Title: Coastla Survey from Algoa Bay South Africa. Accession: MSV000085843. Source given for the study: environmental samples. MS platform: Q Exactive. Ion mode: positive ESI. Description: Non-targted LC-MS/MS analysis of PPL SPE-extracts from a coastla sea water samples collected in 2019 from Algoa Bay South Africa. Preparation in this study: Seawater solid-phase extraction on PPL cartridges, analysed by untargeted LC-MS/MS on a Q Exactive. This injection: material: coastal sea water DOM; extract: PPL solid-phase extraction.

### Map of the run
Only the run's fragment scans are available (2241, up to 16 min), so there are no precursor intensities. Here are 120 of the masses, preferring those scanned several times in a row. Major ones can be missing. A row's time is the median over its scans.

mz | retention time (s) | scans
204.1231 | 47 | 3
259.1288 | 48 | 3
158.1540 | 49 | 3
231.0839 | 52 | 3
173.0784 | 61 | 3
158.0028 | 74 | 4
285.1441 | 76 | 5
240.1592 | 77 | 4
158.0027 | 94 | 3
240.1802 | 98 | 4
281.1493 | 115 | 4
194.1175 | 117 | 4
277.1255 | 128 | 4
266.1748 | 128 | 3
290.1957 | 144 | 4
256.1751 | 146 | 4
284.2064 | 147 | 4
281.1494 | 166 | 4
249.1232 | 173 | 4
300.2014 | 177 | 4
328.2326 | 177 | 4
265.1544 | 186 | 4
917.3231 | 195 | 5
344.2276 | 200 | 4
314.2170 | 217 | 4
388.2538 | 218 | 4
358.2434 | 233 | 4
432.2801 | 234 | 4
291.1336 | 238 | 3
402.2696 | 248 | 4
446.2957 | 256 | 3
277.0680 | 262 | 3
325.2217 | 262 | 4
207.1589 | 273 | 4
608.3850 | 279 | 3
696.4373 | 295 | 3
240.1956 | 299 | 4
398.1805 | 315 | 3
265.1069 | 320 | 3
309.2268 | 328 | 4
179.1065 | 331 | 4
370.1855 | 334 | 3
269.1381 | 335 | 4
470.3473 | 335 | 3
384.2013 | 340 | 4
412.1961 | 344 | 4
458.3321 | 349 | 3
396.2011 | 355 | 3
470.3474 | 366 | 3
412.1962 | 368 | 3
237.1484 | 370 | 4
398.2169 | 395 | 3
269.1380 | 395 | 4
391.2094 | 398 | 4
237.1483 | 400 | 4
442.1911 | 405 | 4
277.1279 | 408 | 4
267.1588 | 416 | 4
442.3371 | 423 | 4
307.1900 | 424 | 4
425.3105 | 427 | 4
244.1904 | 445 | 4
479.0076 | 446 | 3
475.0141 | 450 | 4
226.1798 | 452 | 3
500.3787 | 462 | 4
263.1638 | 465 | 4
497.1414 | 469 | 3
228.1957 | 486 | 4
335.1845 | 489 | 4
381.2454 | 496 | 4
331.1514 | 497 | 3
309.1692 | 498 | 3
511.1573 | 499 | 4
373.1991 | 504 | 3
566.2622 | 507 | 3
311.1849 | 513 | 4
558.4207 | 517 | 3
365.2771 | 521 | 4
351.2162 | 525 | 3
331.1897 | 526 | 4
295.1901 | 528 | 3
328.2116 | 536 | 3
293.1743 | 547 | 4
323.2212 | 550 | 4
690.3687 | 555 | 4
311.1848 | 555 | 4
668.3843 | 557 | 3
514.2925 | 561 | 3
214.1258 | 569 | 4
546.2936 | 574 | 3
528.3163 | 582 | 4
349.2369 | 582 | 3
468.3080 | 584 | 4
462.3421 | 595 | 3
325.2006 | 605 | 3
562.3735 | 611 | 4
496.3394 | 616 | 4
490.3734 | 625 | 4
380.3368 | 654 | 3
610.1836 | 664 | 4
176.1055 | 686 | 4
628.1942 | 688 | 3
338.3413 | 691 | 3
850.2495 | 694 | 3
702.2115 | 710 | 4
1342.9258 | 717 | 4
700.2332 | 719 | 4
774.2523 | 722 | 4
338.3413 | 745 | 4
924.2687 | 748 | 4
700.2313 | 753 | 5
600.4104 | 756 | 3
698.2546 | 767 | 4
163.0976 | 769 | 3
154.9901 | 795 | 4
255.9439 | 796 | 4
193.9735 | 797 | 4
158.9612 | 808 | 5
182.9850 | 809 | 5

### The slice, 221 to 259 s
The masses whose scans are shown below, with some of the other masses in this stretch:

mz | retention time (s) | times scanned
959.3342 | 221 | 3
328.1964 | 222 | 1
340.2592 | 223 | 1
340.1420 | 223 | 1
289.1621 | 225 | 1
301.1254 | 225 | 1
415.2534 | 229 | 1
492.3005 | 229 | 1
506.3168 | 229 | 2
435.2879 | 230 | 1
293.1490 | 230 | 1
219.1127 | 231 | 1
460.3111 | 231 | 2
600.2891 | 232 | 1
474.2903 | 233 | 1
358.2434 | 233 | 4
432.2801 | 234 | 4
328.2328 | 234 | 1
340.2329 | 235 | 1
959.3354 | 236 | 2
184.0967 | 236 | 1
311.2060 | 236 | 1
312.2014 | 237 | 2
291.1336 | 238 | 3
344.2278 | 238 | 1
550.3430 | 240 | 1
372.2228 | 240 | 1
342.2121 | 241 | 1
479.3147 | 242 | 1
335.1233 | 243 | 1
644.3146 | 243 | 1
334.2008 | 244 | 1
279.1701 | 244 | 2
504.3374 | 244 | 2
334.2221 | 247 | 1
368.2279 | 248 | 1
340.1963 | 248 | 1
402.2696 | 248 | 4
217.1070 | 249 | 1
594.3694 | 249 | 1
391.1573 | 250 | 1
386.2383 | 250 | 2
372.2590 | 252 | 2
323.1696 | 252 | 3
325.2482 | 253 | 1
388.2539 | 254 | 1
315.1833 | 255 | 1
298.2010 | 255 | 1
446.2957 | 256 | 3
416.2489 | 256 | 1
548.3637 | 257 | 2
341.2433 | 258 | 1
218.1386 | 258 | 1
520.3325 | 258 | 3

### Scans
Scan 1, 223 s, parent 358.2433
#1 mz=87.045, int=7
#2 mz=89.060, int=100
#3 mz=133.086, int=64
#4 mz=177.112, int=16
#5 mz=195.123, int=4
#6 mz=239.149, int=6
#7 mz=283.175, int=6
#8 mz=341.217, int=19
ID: Ion C15H36NO8+, likely [M+NH4]+ of C15H32O8; structure open. Confidence 1.00.
Peak formulas, by exact mass:
  87.045 C4H7O2+
  89.060 C4H9O2+
  133.086 C6H13O3+
  177.112 C8H17O4+
  195.123 C8H19O5+ (C7H17NO3 lost)
  239.149 C10H23O6+ (C5H13NO2 lost)
  283.175 C12H27O7+ (C3H9NO lost)
  341.217 C15H33O8+ (NH3 lost)

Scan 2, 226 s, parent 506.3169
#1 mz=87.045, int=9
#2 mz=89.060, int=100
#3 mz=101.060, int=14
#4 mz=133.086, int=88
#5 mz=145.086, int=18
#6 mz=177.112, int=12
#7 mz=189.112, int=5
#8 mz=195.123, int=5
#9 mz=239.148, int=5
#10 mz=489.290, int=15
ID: Level 3: related to the [M+NH4]+ ion of undecaethylene glycol, OCCOCCOCCOCCOCCOCCOCCOCCOCCOCCOCCO, with -CH2 (-14.0157 Da). Likely C21H44O12, observed as [M+NH4]+. The scaffold is a hypothesis.
Peak formulas, by exact mass:
  87.045 C4H7O2+
  89.060 C4H9O2+
  133.086 C6H13O3+
  177.112 C8H17O4+
  489.290 C21H45O12+ (NH3 lost)

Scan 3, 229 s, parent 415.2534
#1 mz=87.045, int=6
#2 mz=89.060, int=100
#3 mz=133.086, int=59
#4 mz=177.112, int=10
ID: Tentative: Nonaethylene glycol (C18H38O10, [M+H]+), C(COCCO)OCCOCCOCCOCCOCCOCCOCCO, or a close isomer.
Peak formulas, by exact mass:
  87.045 C4H7O2+
  89.060 C4H9O2+
  133.086 C6H13O3+
  177.112 C8H17O4+

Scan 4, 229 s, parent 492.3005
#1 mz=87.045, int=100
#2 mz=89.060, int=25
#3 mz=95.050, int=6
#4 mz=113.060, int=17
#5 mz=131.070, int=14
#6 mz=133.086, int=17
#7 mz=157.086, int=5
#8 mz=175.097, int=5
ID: [M+NH4]+ of C20H42O12; a weak lead is OCCOCCOCCOCCOCCOOCCOCCOCCOCCOCCO or something close to it. Confidence 0.52. Likely class: Organooxygen compounds.
Possible structures for C20H42O12 [M+NH4]+ (probability):
  OCCOCCOCCOCCOCCOOCCOCCOCCOCCOCCO, p=20%
  other, p=80%
Peak formulas, by exact mass:
  87.045 C4H7O2+
  89.060 C4H9O2+
  95.050 C6H7O+
  113.060 C6H9O2+
  131.070 C6H11O3+
  133.086 C6H13O3+
  157.086 C8H13O3+
  175.097 C8H15O4+

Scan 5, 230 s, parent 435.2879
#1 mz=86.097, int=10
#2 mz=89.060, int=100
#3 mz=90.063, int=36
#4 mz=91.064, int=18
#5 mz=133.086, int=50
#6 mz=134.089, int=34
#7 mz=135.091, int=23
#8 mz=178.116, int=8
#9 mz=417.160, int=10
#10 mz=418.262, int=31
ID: Losses from the precursor: NH3 to 418.262. By mass alone: 133.086 C6H13O3+, 89.060 C4H9O2+, 86.097 C5H12N+. Often a marker: 133.086 (polyethylene glycol unit), 89.060 (polyethylene glycol unit); isomers are possible.

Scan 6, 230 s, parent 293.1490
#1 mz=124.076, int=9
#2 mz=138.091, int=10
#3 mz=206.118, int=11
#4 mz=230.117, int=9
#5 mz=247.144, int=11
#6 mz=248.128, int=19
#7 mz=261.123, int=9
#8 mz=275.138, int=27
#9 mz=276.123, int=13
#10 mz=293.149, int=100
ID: Ion C15H21N2O4+, likely [M+H]+ of C15H20N2O4; structure open. Confidence 0.73.
Possible structures for C15H20N2O4 [M+H]+ (probability):
  Bripiodionen, CC(C)C1OC(=C2C(=O)C(CC(N)=O)N=C2O)C=CC1C, p=17%
  Epiderstatin, CC1CC(C)C(O)=NC1=CC(=O)CC1CC(=O)N=C(O)C1, p=9%
  other, p=74%
Peak formulas, by exact mass:
  124.076 C7H10NO+ (C8H11NO3 lost)
  138.091 C8H12NO+ (C7H9NO3 lost)
  206.118 C12H16NO2+ (C3H5NO2 lost)
  230.117 C14H16NO2+ (CH5NO2 lost)
  247.144 C14H19N2O2+ (CH2O2 lost)
  248.128 C14H18NO3+ (CH3NO lost)
  261.123 C14H17N2O3+ (CH4O lost)
  276.123 C15H18NO4+ (NH3 lost)
  293.149 C15H21N2O4+ precursor

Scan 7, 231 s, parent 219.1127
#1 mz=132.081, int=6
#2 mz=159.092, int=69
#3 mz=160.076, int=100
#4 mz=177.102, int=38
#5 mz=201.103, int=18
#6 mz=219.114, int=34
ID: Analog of C5:0 Serotonin (CCCCC(=O)NCCc1c[nH]c2ccc(O)cc12); mass difference -42.0470, -C3H6. That gives C12H14N2O2 ([M+H]+). Treat the relationship as a lead only.
Peak formulas, by exact mass:
  132.081 C9H10N+ (C3H5NO2 lost)
  159.092 C10H11N2+ (C2H4O2 lost)
  160.076 C10H10NO+ (C2H5NO lost)
  177.102 C10H13N2O+ (C2H2O lost)
  201.103 C12H13N2O+ (H2O lost)
  219.114 C12H15N2O2+ precursor

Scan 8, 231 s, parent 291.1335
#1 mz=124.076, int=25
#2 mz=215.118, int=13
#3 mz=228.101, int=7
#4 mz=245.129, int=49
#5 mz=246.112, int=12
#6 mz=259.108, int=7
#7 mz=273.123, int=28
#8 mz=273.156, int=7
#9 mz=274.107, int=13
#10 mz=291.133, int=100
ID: Ion formula C15H19N2O4+; adduct and structure open. Confidence 1.00.
Peak formulas, by exact mass:
  124.076 C7H10NO+ (C8H9NO3 lost)
  215.118 C13H15N2O+ (C2H4O3 lost)
  228.101 C14H14NO2+ (CH5NO2 lost)
  245.129 C14H17N2O2+ (CH2O2 lost)
  246.112 C14H16NO3+ (CH3NO lost)
  259.108 C14H15N2O3+ (CH4O lost)
  273.123 C15H17N2O3+ (H2O lost)
  274.107 C15H16NO4+ (NH3 lost)
  291.133 C15H19N2O4+ precursor

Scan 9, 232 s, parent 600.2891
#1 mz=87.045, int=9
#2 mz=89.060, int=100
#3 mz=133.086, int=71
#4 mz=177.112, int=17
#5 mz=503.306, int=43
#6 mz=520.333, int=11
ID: [M+NH4]+ of C22H46O15S; best candidate, uncertain: O=S(=O)(O)OCCOCCOCCOCCOCCOCCOCCOCCOCCOCCOCCO. Confidence 0.67.
Possible structures for C22H46O15S [M+NH4]+ (probability):
  O=S(=O)(O)OCCOCCOCCOCCOCCOCCOCCOCCOCCOCCOCCO, p=67%
  other, p=33%
Peak formulas, by exact mass:
  87.045 C4H7O2+
  89.060 C4H9O2+
  133.086 C6H13O3+
  177.112 C8H17O4+
  503.306 C22H47O12+ (H3NO3S lost)

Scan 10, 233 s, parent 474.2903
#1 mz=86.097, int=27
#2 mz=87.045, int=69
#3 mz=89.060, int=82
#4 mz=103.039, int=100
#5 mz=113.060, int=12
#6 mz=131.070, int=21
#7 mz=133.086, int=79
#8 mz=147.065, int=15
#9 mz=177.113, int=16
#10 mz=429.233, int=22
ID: Ion formula C20H44NO11+; adduct and structure open. Confidence 0.99.
Peak formulas, by exact mass:
  87.045 C4H7O2+
  89.060 C4H9O2+
  103.039 C4H7O3+
  113.060 C6H9O2+
  131.070 C6H11O3+
  133.086 C6H13O3+
  147.065 C6H11O4+
  177.113 C8H17O4+
  429.233 C18H37O11+ (C2H7N lost)

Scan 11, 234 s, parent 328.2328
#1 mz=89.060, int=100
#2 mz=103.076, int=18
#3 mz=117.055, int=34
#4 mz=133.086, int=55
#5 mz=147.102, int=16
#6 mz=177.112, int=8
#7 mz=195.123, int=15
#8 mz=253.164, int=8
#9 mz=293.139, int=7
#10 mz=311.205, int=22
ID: Ion C14H34NO7+, likely [M+NH4]+ of C14H30O7; structure open. Confidence 0.98. Likely class: Organooxygen compounds.
Possible structures for C14H30O7 [M+NH4]+ (probability):
  OCCCOCCOCCOCCOCCOCCCO, p=10%
  OCCCOCCCOCCOCCOCCOCCO (in silico), p=5%
  CC(O)COC(C)COCCOCCOCCOCCO (in silico), p=4%
  other, p=81%
Peak formulas, by exact mass:
  89.060 C4H9O2+
  103.076 C5H11O2+
  117.055 C5H9O3+
  133.086 C6H13O3+
  147.102 C7H15O3+
  177.112 C8H17O4+
  195.123 C8H19O5+ (C6H15NO2 lost)
  253.164 C11H25O6+ (C3H9NO lost)

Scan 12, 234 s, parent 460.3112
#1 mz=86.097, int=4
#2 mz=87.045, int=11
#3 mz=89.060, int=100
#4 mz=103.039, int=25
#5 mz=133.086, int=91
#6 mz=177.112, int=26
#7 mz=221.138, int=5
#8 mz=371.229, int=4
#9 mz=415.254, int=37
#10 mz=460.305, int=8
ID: [M+NH4]+ of C20H42O10; best candidate, uncertain: PEG-10EO, CCOCCOCCOCCOCCOCCOCCOCCOCCOCCO. Confidence 0.53.
Possible structures for C20H42O10 [M+NH4]+ (probability):
  PEG-10EO, CCOCCOCCOCCOCCOCCOCCOCCOCCOCCO, p=53%
  other, p=47%
Peak formulas, by exact mass:
  87.045 C4H7O2+
  89.060 C4H9O2+
  103.039 C4H7O3+
  133.086 C6H13O3+
  177.112 C8H17O4+
  221.138 C10H21O5+
  371.229 C16H35O9+ (C4H11NO lost)
  415.254 C18H39O10+ (C2H7N lost)

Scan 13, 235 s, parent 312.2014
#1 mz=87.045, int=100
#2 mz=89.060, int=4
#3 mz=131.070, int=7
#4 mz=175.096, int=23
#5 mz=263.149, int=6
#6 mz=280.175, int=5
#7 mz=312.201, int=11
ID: Ion C13H30NO7+, likely [M+NH4]+ of C13H26O7; structure open. Confidence 0.99.
Possible structures for C13H26O7 [M+NH4]+ (probability):
  COCCOCCOCCOCCOCCOC(C)=O, p=18%
  2-methoxy-1,4,7,10,13,16-hexaoxacyclooctadecane, COC1COCCOCCOCCOCCOCCO1, p=7%
  COCCOCCOCCOCCOCCOCC=O, p=3%
  other, p=72%
Peak formulas, by exact mass:
  87.045 C4H7O2+
  89.060 C4H9O2+
  131.070 C6H11O3+
  263.149 C12H23O6+
  280.175 C12H26NO6+ (CH4O lost)
  312.201 C13H30NO7+ precursor

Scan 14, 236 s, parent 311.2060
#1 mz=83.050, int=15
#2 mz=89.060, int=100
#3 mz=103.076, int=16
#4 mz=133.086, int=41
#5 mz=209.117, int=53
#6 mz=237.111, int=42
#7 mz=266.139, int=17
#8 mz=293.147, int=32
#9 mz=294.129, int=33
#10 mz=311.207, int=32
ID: Appears at about the same time as scan 11, and together they fit one molecule, C14H30O7, as [M+NH4]+ there and [M+H]+ here. So this ion is probably C14H31O7+.
Peak formulas, by exact mass:
  83.050 C5H7O+
  89.060 C4H9O2+
  103.076 C5H11O2+
  133.086 C6H13O3+ (C8H18O4 lost)
  209.117 C12H17O3+
  311.207 C14H31O7+ precursor

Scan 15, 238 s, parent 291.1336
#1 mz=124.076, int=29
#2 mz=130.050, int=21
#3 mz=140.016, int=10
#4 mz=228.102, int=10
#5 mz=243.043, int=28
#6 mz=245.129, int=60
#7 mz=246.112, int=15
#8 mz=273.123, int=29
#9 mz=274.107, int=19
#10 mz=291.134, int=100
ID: Ion formula C15H19N2O4+; adduct and structure open. Confidence 1.00.
Peak formulas, by exact mass:
  124.076 C7H10NO+ (C8H9NO3 lost)
  130.050 C5H8NO3+ (C10H11NO lost)
  228.102 C14H14NO2+ (CH5NO2 lost)
  245.129 C14H17N2O2+ (CH2O2 lost)
  246.112 C14H16NO3+ (CH3NO lost)
  273.123 C15H17N2O3+ (H2O lost)
  274.107 C15H16NO4+ (NH3 lost)
  291.134 C15H19N2O4+ precursor

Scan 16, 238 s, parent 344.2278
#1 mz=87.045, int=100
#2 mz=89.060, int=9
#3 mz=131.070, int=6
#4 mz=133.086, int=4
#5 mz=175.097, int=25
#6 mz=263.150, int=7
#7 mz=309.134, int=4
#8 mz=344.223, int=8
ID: [M+NH4]+ of C14H30O8; best candidate, uncertain: heptaethylene glycol, OCCOCCOCCOCCOCCOCCOCCO. Confidence 0.56.
Possible structures for C14H30O8 [M+NH4]+ (probability):
  heptaethylene glycol, OCCOCCOCCOCCOCCOCCOCCO, p=56%
  other, p=44%
Peak formulas, by exact mass:
  87.045 C4H7O2+
  89.060 C4H9O2+
  131.070 C6H11O3+
  133.086 C6H13O3+
  175.097 C8H15O4+
  263.150 C12H23O6+

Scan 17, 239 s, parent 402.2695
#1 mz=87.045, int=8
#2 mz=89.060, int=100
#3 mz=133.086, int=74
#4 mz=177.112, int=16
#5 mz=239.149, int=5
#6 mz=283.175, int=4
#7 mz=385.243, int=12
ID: Ion C17H40NO9+, likely [M+NH4]+ of C17H36O9; structure open. Confidence 0.98.
Peak formulas, by exact mass:
  87.045 C4H7O2+
  89.060 C4H9O2+
  133.086 C6H13O3+
  177.112 C8H17O4+
  239.149 C10H23O6+ (C7H17NO3 lost)
  283.175 C12H27O7+ (C5H13NO2 lost)
  385.243 C17H37O9+ (NH3 lost)

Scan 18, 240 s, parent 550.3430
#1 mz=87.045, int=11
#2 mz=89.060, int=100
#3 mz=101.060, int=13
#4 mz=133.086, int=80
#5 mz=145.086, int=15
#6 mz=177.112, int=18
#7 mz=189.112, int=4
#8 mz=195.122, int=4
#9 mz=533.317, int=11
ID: [M+NH4]+ of C23H48O13; a weak lead is OCCOCCOCCOCC(COCCOCCO)(COCCOCCO)COCCOCCO or something close to it. Confidence 0.52.
Peak formulas, by exact mass:
  87.045 C4H7O2+
  89.060 C4H9O2+
  101.060 C5H9O2+
  133.086 C6H13O3+
  145.086 C7H13O3+
  177.112 C8H17O4+
  189.112 C9H17O4+
  195.122 C8H19O5+
  533.317 C23H49O13+ (NH3 lost)

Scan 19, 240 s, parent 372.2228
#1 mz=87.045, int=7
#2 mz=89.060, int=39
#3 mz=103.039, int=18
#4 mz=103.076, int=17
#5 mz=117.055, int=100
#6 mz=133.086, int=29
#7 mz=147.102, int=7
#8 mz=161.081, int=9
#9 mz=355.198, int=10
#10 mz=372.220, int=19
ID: [M+NH4]+ of C15H30O9, probably COC(=O)COCCOCCOCCOCCOCCOCCO. Confidence 0.72.
Possible structures for C15H30O9 [M+NH4]+ (probability):
  COC(=O)COCCOCCOCCOCCOCCOCCO, p=72%
  O=C(O)CCOCCOCCOCCOCCOCCOCCO, p=5%
  other, p=23%
Peak formulas, by exact mass:
  87.045 C4H7O2+
  89.060 C4H9O2+ from *CCOCCO
  103.039 C4H7O3+
  103.076 C5H11O2+
  117.055 C5H9O3+
  133.086 C6H13O3+ from *CCOCCOCCO
  147.102 C7H15O3+
  161.081 C7H13O4+
  372.220 C15H34NO9+ precursor

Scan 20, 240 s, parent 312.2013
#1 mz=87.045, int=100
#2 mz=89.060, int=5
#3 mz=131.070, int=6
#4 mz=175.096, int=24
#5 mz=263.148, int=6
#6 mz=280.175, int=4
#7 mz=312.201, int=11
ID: Ion C13H30NO7+, likely [M+NH4]+ of C13H26O7; structure open. Confidence 0.99.
Possible structures for C13H26O7 [M+NH4]+ (probability):
  COCCOCCOCCOCCOCCOC(C)=O, p=18%
  2-methoxy-1,4,7,10,13,16-hexaoxacyclooctadecane, COC1COCCOCCOCCOCCOCCO1, p=7%
  COCCOCCOCCOCCOCCOCC=O, p=3%
  other, p=72%
Peak formulas, by exact mass:
  87.045 C4H7O2+
  89.060 C4H9O2+
  131.070 C6H11O3+
  263.148 C12H23O6+
  280.175 C12H26NO6+ (CH4O lost)
  312.201 C13H30NO7+ precursor

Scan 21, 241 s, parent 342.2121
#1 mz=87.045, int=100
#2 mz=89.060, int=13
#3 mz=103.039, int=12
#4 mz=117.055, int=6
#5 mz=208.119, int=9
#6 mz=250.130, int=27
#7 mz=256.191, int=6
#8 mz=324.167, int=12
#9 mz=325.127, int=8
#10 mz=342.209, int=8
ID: Ion C14H32NO8+, likely [M+NH4]+ of C14H28O8; structure open. Confidence 0.93.
Peak formulas, by exact mass:
  87.045 C4H7O2+
  89.060 C4H9O2+
  103.039 C4H7O3+
  117.055 C5H9O3+
  208.119 C8H18NO5+ (C6H14O3 lost)

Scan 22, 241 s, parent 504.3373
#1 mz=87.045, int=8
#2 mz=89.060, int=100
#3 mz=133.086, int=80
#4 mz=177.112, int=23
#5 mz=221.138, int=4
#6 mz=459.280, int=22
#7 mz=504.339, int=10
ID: Ion C22H50NO11+, likely [M+NH4]+ of C22H46O11; structure open. Confidence 0.94.
Possible structures for C22H46O11 [M+NH4]+ (probability):
  CCOCCOCCOCCOCCOCCOCCOCCOCCOCCOCCO, p=62%
  OCCOCCOCCOCCOCCCCOCCOCCOCCOCCOCCO, p=3%
  other, p=35%
Peak formulas, by exact mass:
  87.045 C4H7O2+
  89.060 C4H9O2+
  133.086 C6H13O3+
  177.112 C8H17O4+
  221.138 C10H21O5+
  459.280 C20H43O11+ (C2H7N lost)
  504.339 C22H50NO11+ precursor

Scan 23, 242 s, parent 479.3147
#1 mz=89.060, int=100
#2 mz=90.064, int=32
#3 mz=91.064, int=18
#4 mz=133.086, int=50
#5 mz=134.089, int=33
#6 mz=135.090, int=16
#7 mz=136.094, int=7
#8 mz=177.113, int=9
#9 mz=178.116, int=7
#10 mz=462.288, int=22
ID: By mass alone: 133.086 C6H13O3+, 89.060 C4H9O2+. Often a marker: 133.086 (polyethylene glycol unit), 89.060 (polyethylene glycol unit); isomers are possible.

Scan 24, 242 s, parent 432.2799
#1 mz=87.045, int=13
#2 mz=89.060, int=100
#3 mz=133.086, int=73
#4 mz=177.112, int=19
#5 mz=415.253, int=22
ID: This mass peaks at the same time as that of scan 3, and the two masses fit one molecule, C18H38O10, as [M+H]+ there and [M+NH4]+ here. [M+NH4]+ of C18H38O10, probably Nonaethylene glycol, OCCOCCOCCOCCOCCOCCOCCOCCOCCO. Confidence 0.86.
Possible structures for C18H38O10 [M+NH4]+ (probability):
  Nonaethylene glycol, OCCOCCOCCOCCOCCOCCOCCOCCOCCO, p=86%
  other, p=14%
Peak formulas, by exact mass:
  87.045 C4H7O2+
  89.060 C4H9O2+ from *CCOCCO
  133.086 C6H13O3+ from *CCOCCOCCO
  177.112 C8H17O4+ from *CCOCCOCCOCCO

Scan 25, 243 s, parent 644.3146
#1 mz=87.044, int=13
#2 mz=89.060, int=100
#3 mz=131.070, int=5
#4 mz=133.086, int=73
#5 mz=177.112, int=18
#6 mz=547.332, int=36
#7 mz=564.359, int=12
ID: [M+NH4]+ of C24H50O16S; best candidate, uncertain: O=S(=O)(O)OCCOCCOCCOCCOCCOCCOCCOCCOCCOCCOCCOCCO. Confidence 0.64.
Possible structures for C24H50O16S [M+NH4]+ (probability):
  O=S(=O)(O)OCCOCCOCCOCCOCCOCCOCCOCCOCCOCCOCCOCCO, p=64%
  other, p=36%
Peak formulas, by exact mass:
  87.044 C4H7O2+
  89.060 C4H9O2+
  131.070 C6H11O3+
  133.086 C6H13O3+
  177.112 C8H17O4+
  547.332 C24H51O13+ (H3NO3S lost)

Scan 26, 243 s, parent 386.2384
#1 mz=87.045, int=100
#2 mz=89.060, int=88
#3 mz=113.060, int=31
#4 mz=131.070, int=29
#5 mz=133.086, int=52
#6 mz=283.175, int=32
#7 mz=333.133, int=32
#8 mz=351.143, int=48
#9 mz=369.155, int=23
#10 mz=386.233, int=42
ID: Ion C16H36NO9+, likely [M+NH4]+ of C16H32O9; structure open. Confidence 0.96.
Peak formulas, by exact mass:
  87.045 C4H7O2+
  89.060 C4H9O2+
  113.060 C6H9O2+
  131.070 C6H11O3+
  133.086 C6H13O3+
  283.175 C12H27O7+ (C4H9NO2 lost)

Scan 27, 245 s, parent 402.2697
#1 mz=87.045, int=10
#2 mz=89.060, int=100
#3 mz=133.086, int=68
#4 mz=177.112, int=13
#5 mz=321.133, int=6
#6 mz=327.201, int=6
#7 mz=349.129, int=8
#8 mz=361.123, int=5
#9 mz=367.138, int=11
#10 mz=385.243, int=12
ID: Ion C17H40NO9+, likely [M+NH4]+ of C17H36O9; structure open. Confidence 0.97.
Peak formulas, by exact mass:
  87.045 C4H7O2+
  89.060 C4H9O2+
  133.086 C6H13O3+
  177.112 C8H17O4+
  327.201 C14H31O8+ (C3H9NO lost)
  385.243 C17H37O9+ (NH3 lost)

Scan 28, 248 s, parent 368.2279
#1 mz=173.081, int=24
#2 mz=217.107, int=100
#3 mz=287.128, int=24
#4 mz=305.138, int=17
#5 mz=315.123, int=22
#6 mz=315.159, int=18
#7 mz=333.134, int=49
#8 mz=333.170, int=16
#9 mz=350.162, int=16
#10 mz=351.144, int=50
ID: Best ion formula, uncertain: C16H34NO8+. Some main peaks are unassigned, so the spectrum may be mixed.

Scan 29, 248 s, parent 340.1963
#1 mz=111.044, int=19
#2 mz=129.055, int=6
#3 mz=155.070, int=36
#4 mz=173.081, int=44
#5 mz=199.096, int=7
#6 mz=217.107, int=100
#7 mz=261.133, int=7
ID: Ion C14H30NO8+, likely [M+NH4]+ of C14H26O8; structure open. Some main peaks are unassigned, so the spectrum may be mixed.

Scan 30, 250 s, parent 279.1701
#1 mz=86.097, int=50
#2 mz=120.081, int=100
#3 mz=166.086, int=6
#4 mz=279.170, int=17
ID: [M+H]+ of C15H22N2O3; a weak lead is H-Phe-Leu-OH, CC(C)CC(NC(=O)C(N)Cc1ccccc1)C(=O)O or something close to it. Confidence 0.54.
Peak formulas, by exact mass:
  86.097 C5H12N+ (C10H11NO3 lost)
  120.081 C8H10N+ (C7H13NO3 lost)
  166.086 C9H12NO2+ (C6H11NO lost)
  279.170 C15H23N2O3+ precursor

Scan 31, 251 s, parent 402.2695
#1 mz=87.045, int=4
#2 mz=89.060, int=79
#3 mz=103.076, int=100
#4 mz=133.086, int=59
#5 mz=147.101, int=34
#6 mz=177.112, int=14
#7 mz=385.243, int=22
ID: [M+NH4]+ of C17H36O9, probably COCCOCCOCCOCCOCCOCCOCCOCCO. Confidence 0.77.
Possible structures for C17H36O9 [M+NH4]+ (probability):
  COCCOCCOCCOCCOCCOCCOCCOCCO, p=77%
  other, p=23%
Peak formulas, by exact mass:
  87.045 C4H7O2+
  89.060 C4H9O2+
  103.076 C5H11O2+ from *CCOCCOC
  133.086 C6H13O3+
  147.101 C7H15O3+ from *CCOCCOCCOC
  177.112 C8H17O4+
  385.243 C17H37O9+ (NH3 lost)

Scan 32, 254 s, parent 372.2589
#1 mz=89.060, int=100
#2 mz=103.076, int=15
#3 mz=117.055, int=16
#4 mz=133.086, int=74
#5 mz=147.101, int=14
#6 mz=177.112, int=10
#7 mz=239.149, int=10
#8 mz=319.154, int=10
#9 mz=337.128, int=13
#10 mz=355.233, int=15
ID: Ion C16H38NO8+, likely [M+NH4]+ of C16H34O8; structure open. Confidence 0.95.
Peak formulas, by exact mass:
  89.060 C4H9O2+
  103.076 C5H11O2+
  117.055 C5H9O3+
  133.086 C6H13O3+
  147.101 C7H15O3+
  177.112 C8H17O4+
  239.149 C10H23O6+ (C6H15NO2 lost)
  355.233 C16H35O8+ (NH3 lost)

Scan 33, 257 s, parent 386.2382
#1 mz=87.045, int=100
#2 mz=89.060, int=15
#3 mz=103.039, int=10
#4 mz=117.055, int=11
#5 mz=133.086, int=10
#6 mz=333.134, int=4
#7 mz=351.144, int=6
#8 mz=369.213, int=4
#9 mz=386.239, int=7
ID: Ion C16H36NO9+, likely [M+NH4]+ of C16H32O9; structure open. Confidence 0.96.
Possible structures for C16H32O9 [M+NH4]+ (probability):
  COC(=O)CCOCCOCCOCCOCCOCCOCCO, p=18%
  COCCOCCOCCOCCOCCOCCOCC(=O)OC, p=4%
  COCCOCCOCCOCCOCCOCCOCCC(=O)O, p=3%
  other, p=75%
Peak formulas, by exact mass:
  87.045 C4H7O2+
  89.060 C4H9O2+
  103.039 C4H7O3+
  117.055 C5H9O3+
  133.086 C6H13O3+
  369.213 C16H33O9+ (NH3 lost)
  386.239 C16H36NO9+ precursor

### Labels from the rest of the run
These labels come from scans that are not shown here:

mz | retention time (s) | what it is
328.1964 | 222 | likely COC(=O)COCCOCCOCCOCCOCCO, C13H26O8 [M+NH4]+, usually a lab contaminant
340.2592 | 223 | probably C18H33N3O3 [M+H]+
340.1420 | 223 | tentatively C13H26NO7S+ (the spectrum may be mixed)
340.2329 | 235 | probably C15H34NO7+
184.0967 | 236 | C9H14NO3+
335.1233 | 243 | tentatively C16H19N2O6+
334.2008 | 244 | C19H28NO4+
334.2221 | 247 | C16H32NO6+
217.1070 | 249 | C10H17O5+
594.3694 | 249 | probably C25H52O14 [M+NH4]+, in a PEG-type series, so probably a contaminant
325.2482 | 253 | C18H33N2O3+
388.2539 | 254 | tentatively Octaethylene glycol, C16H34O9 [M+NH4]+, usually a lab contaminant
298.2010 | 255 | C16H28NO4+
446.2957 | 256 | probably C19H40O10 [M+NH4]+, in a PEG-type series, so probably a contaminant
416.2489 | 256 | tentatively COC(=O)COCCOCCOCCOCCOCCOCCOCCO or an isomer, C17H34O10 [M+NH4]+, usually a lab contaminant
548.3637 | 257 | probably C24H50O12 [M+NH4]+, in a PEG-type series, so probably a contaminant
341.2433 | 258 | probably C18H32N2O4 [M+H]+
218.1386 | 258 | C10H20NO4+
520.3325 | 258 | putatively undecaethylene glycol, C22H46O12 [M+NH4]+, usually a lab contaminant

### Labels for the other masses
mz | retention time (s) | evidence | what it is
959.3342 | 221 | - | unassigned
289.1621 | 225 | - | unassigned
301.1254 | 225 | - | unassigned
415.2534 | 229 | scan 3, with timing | probably [M+H]+ of the molecule that gives 432.2801 (likely Nonaethylene glycol), usually a lab contaminant
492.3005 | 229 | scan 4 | tentatively OCCOCCOCCOCCOCCOOCCOCCOCCOCCOCCO or an isomer, C20H42O12 [M+NH4]+, usually a lab contaminant
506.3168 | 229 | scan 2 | probably C21H44O12 [M+NH4]+, in a PEG-type series, so probably a contaminant
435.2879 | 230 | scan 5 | unassigned
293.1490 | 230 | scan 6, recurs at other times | probably C15H20N2O4 [M+H]+ (perhaps background, or a peak's tail)
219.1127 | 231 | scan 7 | probably C12H14N2O2 [M+H]+
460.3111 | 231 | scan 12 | tentatively PEG-10EO, C20H42O10 [M+NH4]+, usually a lab contaminant
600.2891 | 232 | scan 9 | tentatively O=S(=O)(O)OCCOCCOCCOCCOCCOCCOCCOCCOCCOCCOCCO, C22H46O15S [M+NH4]+, usually a lab contaminant
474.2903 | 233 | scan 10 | C20H44NO11+, in a PEG-type series, so probably a contaminant
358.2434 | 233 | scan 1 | probably C15H32O8 [M+NH4]+, in a PEG-type series, so probably a contaminant
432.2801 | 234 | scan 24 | likely Nonaethylene glycol, C18H38O10 [M+NH4]+, usually a lab contaminant
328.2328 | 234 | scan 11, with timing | probably [M+NH4]+ of the molecule that gives 311.2060 (C14H30O7)
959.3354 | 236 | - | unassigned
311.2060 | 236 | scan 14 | probably C14H30O7 [M+H]+
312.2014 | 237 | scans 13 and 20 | probably C13H26O7 [M+NH4]+
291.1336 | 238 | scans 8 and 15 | C15H19N2O4+
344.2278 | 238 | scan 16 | tentatively heptaethylene glycol, C14H30O8 [M+NH4]+, usually a lab contaminant
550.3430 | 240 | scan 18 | tentatively OCCOCCOCCOCC(COCCOCCO)(COCCOCCO)COCCOCCO or an isomer, C23H48O13 [M+NH4]+, usually a lab contaminant
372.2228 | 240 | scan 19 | likely COC(=O)COCCOCCOCCOCCOCCOCCO, C15H30O9 [M+NH4]+, usually a lab contaminant
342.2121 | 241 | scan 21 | probably C14H28O8 [M+NH4]+, in a PEG-type series, so probably a contaminant
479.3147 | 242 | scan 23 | unassigned
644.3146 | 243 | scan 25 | tentatively O=S(=O)(O)OCCOCCOCCOCCOCCOCCOCCOCCOCCOCCOCCOCCO, C24H50O16S [M+NH4]+, usually a lab contaminant
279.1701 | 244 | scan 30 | tentatively H-Phe-Leu-OH or an isomer, C15H22N2O3 [M+H]+
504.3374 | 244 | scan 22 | probably C22H46O11 [M+NH4]+, in a PEG-type series, so probably a contaminant
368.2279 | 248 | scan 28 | tentatively C16H34NO8+ (the spectrum may be mixed)
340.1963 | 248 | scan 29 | probably C14H26O8 [M+NH4]+ (the spectrum may be mixed)
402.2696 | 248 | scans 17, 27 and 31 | likely COCCOCCOCCOCCOCCOCCOCCOCCO, C17H36O9 [M+NH4]+, usually a lab contaminant
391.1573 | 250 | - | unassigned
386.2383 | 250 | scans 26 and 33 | probably C16H32O9 [M+NH4]+, in a PEG-type series, so probably a contaminant
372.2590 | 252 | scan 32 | probably C16H34O8 [M+NH4]+, in a PEG-type series, so probably a contaminant
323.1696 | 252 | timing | probably [M+H]+ of the molecule that gives 340.1963 (C14H26O8)
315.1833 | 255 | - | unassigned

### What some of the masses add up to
- At 234 s, 2 masses probably come from one molecule, likely Nonaethylene glycol (C18H38O10), usually a lab contaminant: 432.2801 [M+NH4]+ and 415.2534 [M+H]+.
- At 236 s, 2 masses probably come from one molecule, C14H30O7: 311.2060 [M+H]+ and 328.2328 [M+NH4]+.
- At 248 s, 2 masses probably come from one molecule, C14H26O8: 340.1963 [M+NH4]+ and 323.1696 [M+H]+.